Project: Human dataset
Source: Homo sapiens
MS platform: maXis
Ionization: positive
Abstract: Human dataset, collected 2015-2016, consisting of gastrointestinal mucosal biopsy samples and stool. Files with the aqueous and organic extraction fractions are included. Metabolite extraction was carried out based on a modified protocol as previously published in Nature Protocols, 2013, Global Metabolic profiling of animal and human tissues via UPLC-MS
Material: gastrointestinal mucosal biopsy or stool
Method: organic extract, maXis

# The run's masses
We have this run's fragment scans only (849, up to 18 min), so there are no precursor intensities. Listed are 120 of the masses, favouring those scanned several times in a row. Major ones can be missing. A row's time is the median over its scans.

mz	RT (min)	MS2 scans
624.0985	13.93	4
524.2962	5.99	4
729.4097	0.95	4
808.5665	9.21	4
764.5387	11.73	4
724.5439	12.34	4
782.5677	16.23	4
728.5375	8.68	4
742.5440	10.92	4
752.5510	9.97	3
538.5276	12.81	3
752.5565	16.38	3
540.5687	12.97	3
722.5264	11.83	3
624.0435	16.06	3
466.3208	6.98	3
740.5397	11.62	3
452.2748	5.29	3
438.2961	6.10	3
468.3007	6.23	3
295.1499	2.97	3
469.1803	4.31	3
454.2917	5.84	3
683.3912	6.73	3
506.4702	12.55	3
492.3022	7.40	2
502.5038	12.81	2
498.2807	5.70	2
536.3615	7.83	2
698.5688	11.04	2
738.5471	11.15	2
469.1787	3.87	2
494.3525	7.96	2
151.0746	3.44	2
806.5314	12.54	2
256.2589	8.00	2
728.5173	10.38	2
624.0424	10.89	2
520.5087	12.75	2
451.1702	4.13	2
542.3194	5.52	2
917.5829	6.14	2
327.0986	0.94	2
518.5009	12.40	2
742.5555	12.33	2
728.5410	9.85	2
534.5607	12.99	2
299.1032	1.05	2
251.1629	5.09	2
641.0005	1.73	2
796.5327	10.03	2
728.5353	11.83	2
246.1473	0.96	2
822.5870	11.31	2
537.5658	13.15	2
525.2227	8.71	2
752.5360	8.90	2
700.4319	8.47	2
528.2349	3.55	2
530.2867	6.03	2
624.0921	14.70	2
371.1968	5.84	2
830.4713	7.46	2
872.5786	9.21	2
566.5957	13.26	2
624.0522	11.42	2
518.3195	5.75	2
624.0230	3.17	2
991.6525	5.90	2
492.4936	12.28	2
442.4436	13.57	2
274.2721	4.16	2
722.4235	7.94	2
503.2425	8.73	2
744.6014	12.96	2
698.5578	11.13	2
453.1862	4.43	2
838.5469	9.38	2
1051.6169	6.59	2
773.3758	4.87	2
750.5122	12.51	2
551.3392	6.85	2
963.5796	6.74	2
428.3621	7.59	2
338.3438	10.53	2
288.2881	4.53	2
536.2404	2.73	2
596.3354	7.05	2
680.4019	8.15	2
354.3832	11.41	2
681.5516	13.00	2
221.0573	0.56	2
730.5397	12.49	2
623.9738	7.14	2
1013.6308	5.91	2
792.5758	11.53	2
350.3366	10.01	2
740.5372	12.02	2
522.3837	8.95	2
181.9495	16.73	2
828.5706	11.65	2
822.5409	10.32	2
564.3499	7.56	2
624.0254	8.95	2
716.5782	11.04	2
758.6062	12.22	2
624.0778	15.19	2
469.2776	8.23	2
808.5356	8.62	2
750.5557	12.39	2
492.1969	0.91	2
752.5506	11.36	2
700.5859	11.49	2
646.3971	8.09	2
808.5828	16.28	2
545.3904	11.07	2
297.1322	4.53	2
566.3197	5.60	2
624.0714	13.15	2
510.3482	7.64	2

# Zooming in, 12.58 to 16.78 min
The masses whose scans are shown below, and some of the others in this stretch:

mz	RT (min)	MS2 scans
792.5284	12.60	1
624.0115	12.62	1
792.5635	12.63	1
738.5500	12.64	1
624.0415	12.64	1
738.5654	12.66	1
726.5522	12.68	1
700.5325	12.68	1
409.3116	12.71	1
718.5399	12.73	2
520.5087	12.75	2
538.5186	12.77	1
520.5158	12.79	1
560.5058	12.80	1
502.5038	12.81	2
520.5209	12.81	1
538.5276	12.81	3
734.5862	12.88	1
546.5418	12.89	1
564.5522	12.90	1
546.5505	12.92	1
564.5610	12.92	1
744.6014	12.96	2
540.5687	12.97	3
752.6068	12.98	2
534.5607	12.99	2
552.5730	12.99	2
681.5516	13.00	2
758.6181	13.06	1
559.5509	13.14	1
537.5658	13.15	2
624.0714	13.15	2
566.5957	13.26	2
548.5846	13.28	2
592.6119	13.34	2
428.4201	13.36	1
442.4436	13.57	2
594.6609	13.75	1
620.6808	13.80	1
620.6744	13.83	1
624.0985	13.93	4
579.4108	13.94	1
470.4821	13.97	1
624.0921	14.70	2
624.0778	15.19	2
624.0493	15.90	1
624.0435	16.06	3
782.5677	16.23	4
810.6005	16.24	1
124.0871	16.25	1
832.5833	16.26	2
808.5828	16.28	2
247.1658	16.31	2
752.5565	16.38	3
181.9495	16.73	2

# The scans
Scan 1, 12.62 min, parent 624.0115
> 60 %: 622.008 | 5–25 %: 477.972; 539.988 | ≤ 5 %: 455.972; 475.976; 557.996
Reads as inorganic or metal-containing ion. Estimated probability 0.80.

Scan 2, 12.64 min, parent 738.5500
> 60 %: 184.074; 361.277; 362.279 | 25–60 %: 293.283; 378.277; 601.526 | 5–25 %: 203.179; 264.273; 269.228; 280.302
Tentative formulas, best first: C42H76NO9+ 0.41.

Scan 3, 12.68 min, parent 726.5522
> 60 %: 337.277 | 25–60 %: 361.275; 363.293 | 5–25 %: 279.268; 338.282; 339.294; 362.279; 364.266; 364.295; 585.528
Best ion formula, uncertain: C41H76NO9+. This scan alone may not settle the call. Estimated probability 0.81.
Peak formulas, by exact mass:
279.268 C19H35O+
364.266 C18H38NO6+

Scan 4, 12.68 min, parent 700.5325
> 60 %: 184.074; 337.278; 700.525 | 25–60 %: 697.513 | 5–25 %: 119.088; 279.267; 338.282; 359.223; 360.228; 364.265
Ion C39H75NO7P+, likely [M+H]+ of C39H74NO7P; structure open. This scan alone may not settle the call. Estimated probability 0.75.
Peak formulas, by exact mass:
279.267 C19H35O+
359.223 C22H31O4+
364.265 C25H34NO+
700.525 precursor

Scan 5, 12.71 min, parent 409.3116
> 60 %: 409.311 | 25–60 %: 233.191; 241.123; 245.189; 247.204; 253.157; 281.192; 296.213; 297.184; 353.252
Tentative formulas, best first: C28H41O2+ 0.12.

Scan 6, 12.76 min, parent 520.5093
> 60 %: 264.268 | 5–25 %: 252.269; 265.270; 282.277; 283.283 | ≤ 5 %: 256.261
Cer 18:1;O2/16:0, C34H67NO3, [M+H-H2O]+; ceramide by its class-specific fragments.
Peak formulas, by exact mass:
252.269 C17H34N+
256.261 C16H34NO+
264.268 C18H34N+
282.277 C18H36NO+

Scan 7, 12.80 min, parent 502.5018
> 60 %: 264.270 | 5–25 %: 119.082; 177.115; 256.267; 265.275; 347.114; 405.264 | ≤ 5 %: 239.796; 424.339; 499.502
Best ion formula, uncertain: C34H64NO+. This scan alone may not settle the call. Estimated probability 0.76.
Peak formulas, by exact mass:
264.270 C18H34N+

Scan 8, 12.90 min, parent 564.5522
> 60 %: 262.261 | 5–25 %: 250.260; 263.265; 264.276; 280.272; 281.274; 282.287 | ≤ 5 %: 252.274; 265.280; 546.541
Unassigned.

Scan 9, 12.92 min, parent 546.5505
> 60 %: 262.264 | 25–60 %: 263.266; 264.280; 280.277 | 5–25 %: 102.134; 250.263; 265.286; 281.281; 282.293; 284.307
No annotation.

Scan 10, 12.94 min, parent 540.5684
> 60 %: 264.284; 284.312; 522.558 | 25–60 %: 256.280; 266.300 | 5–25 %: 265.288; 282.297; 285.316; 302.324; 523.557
Best ion formula, uncertain: C35H74NO2+. Much of the strong signal is not assigned to this ion.

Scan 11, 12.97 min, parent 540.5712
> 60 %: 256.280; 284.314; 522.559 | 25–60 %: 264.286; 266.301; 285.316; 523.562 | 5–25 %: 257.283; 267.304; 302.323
Best ion formula, uncertain: C35H74NO2+. Much of the strong signal is not assigned to this ion.

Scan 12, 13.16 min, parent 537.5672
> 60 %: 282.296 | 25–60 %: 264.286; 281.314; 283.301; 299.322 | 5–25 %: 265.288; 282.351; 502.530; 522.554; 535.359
Neutral losses: H2O + NH3 to 502.530.

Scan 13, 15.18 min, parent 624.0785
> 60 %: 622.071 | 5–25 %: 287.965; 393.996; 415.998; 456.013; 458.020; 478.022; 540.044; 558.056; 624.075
Neutral losses: C6H10O4 to 478.022. Tentative formulas, best first: C17H28N3O18P2+ 0.15.

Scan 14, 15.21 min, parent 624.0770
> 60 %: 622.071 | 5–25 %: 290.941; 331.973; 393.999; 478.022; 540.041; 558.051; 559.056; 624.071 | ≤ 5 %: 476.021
Neutral losses: C6H10O4 to 478.022. Tentative formulas, best first: C17H28N3O18P2+ 0.15.

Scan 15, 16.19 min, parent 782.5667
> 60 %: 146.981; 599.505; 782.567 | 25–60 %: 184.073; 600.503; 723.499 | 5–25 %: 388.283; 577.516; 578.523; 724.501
Ion C42H82NNaO8P+, likely [M+Na]+ of C42H82NO8P; structure open. Estimated probability 0.88. Likely class: Glycerophospholipids.
Peak formulas, by exact mass:
146.981 C2H5NaO4P+
599.505 C39H67O4+
600.503 C33H72NNaO4P+ loss of C9H10O4
782.567 precursor

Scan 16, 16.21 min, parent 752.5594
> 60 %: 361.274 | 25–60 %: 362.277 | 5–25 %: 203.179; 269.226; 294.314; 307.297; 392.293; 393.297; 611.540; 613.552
Ion C43H79NO7P+, likely [M+H]+ of C43H78NO7P; structure open. Estimated probability 0.85. Likely class: Glycerophospholipids.
Peak formulas, by exact mass:
203.179 C15H23+
269.226 C20H29+
294.314 C20H40N+
307.297 C21H39O+
361.274 C23H37O3+
393.297 C24H41O4+
611.540 C41H71O3+ loss of C2H8NO4P
613.552 C41H73O3+ loss of C2H6NO4P

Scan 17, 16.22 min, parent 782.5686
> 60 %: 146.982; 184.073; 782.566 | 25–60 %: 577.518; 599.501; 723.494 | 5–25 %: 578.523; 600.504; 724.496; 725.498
Ion C42H82NNaO8P+, likely [M+Na]+ of C42H82NO8P; structure open. Estimated probability 0.96. Likely class: Glycerophospholipids.
Peak formulas, by exact mass:
146.982 C2H5NaO4P+
723.494 C39H73NaO8P+ loss of C3H9N
782.566 precursor

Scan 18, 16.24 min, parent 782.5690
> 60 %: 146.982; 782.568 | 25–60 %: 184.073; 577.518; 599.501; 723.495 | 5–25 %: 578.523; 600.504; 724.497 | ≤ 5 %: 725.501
Ion C42H82NNaO8P+, likely [M+Na]+ of C42H82NO8P; structure open. Estimated probability 0.96. Likely class: Glycerophospholipids.
Peak formulas, by exact mass:
146.982 C2H5NaO4P+
723.495 C39H73NaO8P+ loss of C3H9N
782.568 precursor

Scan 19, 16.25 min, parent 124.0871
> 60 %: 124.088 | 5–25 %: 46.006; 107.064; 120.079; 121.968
Best ion formula, uncertain: C6H10N3+. This scan alone may not settle the call.

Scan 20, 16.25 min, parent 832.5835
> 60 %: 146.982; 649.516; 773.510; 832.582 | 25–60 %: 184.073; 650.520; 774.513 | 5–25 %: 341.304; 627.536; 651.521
Best ion formula, uncertain: C46H84NNaO8P+. Estimated probability 0.77. Likely class: Glycerophospholipids.
Peak formulas, by exact mass:
146.982 C2H5NaO4P+
341.304 C21H41O3+
773.510 C43H75NaO8P+ loss of C3H9N
832.582 precursor

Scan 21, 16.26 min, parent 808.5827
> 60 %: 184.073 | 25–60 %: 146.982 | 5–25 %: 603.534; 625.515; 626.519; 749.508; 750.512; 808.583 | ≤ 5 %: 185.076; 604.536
Best ion formula, uncertain: C44H84NNaO8P+. Another ion of the same compound would help confirm this. Estimated probability 0.85.
Peak formulas, by exact mass:
146.982 C2H5NaO4P+
749.508 C41H75NaO8P+ loss of C3H9N
808.583 precursor

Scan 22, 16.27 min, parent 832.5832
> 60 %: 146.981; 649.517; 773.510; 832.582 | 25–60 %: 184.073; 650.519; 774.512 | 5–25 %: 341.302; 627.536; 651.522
Best ion formula, uncertain: C46H84NNaO8P+. Estimated probability 0.61. Likely class: Glycerophospholipids.
Peak formulas, by exact mass:
146.981 C2H5NaO4P+
341.302 C21H41O3+
627.536 C41H71O4+
773.510 C43H75NaO8P+ loss of C3H9N
832.582 precursor

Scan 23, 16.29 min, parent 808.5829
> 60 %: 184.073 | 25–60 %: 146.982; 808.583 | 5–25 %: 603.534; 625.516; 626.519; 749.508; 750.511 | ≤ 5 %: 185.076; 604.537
Best ion formula, uncertain: C44H84NNaO8P+. Another ion of the same compound would help confirm this. Estimated probability 0.88.
Peak formulas, by exact mass:
146.982 C2H5NaO4P+
626.519 C35H74NNaO4P+ loss of C9H10O4
749.508 C41H75NaO8P+ loss of C3H9N
808.583 precursor

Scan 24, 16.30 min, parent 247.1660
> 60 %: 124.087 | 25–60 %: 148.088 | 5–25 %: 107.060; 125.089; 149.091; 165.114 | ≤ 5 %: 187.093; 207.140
Best ion formula, uncertain: C12H19N6+. Estimated probability 0.74.
Peak formulas, by exact mass:
107.060 C6H7N2+ loss of C6H12N4
124.087 C6H10N3+ loss of C6H9N3
148.088 C8H10N3+ loss of C4H9N3
165.114 C8H13N4+ loss of C4H6N2

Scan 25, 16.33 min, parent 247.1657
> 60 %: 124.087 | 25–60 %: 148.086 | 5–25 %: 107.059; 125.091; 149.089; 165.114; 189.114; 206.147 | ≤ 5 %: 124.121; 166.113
Best ion formula, uncertain: C12H19N6+. Estimated probability 0.74.
Peak formulas, by exact mass:
107.059 C6H7N2+ loss of C6H12N4
124.087 C6H10N3+ loss of C6H9N3
148.086 C8H10N3+ loss of C4H9N3
165.114 C8H13N4+ loss of C4H6N2
189.114 C10H13N4+ loss of C2H6N2

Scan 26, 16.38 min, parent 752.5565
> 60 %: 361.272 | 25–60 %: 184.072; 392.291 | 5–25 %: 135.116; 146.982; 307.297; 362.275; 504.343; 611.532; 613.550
Composition C43H79NO7P+; not identified further. Estimated probability 0.99. Likely class: Glycerophospholipids.
Peak formulas, by exact mass:
135.116 C10H15+
307.297 C21H39O+
361.272 C23H37O3+
504.343 C26H51NO6P+

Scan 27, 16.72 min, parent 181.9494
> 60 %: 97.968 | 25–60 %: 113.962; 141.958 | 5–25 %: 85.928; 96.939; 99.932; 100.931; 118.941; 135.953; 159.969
Reads as inorganic or metal-containing ion. This scan alone may not settle the call. Estimated probability 0.78.

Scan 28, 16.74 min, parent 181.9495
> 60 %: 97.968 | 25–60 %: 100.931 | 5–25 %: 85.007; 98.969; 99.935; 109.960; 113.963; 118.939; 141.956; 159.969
Reads as inorganic or metal-containing ion. Estimated probability 0.80.

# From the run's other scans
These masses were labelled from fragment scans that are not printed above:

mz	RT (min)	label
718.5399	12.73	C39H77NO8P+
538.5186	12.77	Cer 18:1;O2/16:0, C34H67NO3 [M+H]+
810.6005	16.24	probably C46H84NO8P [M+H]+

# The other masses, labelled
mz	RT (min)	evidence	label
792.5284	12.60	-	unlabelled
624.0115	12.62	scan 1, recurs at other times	probably an inorganic or metal-containing ion (perhaps background, or a peak's tail)
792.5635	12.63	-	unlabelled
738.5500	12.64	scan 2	unlabelled
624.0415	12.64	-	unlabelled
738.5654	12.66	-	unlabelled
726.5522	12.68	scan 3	tentatively C41H76NO9+
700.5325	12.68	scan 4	probably C39H74NO7P [M+H]+
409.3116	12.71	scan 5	unlabelled
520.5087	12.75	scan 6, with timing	probably [M+H-H2O]+ of the molecule that gives 538.5186 (Cer 18:1;O2/16:0)
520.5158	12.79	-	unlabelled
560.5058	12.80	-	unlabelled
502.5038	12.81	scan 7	tentatively C34H64NO+
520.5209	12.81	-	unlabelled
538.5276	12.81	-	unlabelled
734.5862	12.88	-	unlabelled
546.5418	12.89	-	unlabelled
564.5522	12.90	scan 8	unlabelled
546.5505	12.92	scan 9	unlabelled
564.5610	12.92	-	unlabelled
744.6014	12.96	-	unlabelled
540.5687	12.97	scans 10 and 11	tentatively C35H74NO2+ (the spectrum may be mixed)
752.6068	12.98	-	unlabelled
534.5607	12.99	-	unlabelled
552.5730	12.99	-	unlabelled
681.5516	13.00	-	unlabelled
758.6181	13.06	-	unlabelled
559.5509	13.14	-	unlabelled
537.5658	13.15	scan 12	unlabelled
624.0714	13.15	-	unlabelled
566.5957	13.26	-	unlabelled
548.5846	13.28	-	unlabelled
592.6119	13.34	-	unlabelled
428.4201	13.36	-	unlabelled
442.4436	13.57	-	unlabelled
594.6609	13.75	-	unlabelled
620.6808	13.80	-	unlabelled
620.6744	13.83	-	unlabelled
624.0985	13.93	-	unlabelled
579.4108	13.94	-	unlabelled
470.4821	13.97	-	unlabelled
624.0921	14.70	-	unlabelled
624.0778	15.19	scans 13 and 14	unlabelled
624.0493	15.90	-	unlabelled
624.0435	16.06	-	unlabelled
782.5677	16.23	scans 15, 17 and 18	probably C42H82NO8P [M+Na]+
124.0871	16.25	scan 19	tentatively C6H10N3+
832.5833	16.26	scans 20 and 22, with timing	probably [M+Na]+ of the molecule that gives 810.6005 (C46H84NO8P)
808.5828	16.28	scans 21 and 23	tentatively C44H84NNaO8P+
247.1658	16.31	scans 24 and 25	tentatively C12H19N6+
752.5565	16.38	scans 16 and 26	probably C43H78NO7P [M+H]+
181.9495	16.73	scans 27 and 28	probably an inorganic or metal-containing ion

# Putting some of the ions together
- At 12.77 min, 2 masses probably come from one molecule, Cer 18:1;O2/16:0 (C34H67NO3): 538.5186 [M+H]+ and 520.5087 [M+H-H2O]+.
- At 16.24 min, 2 masses probably come from one molecule, C46H84NO8P: 810.6005 [M+H]+ and 832.5833 [M+Na]+.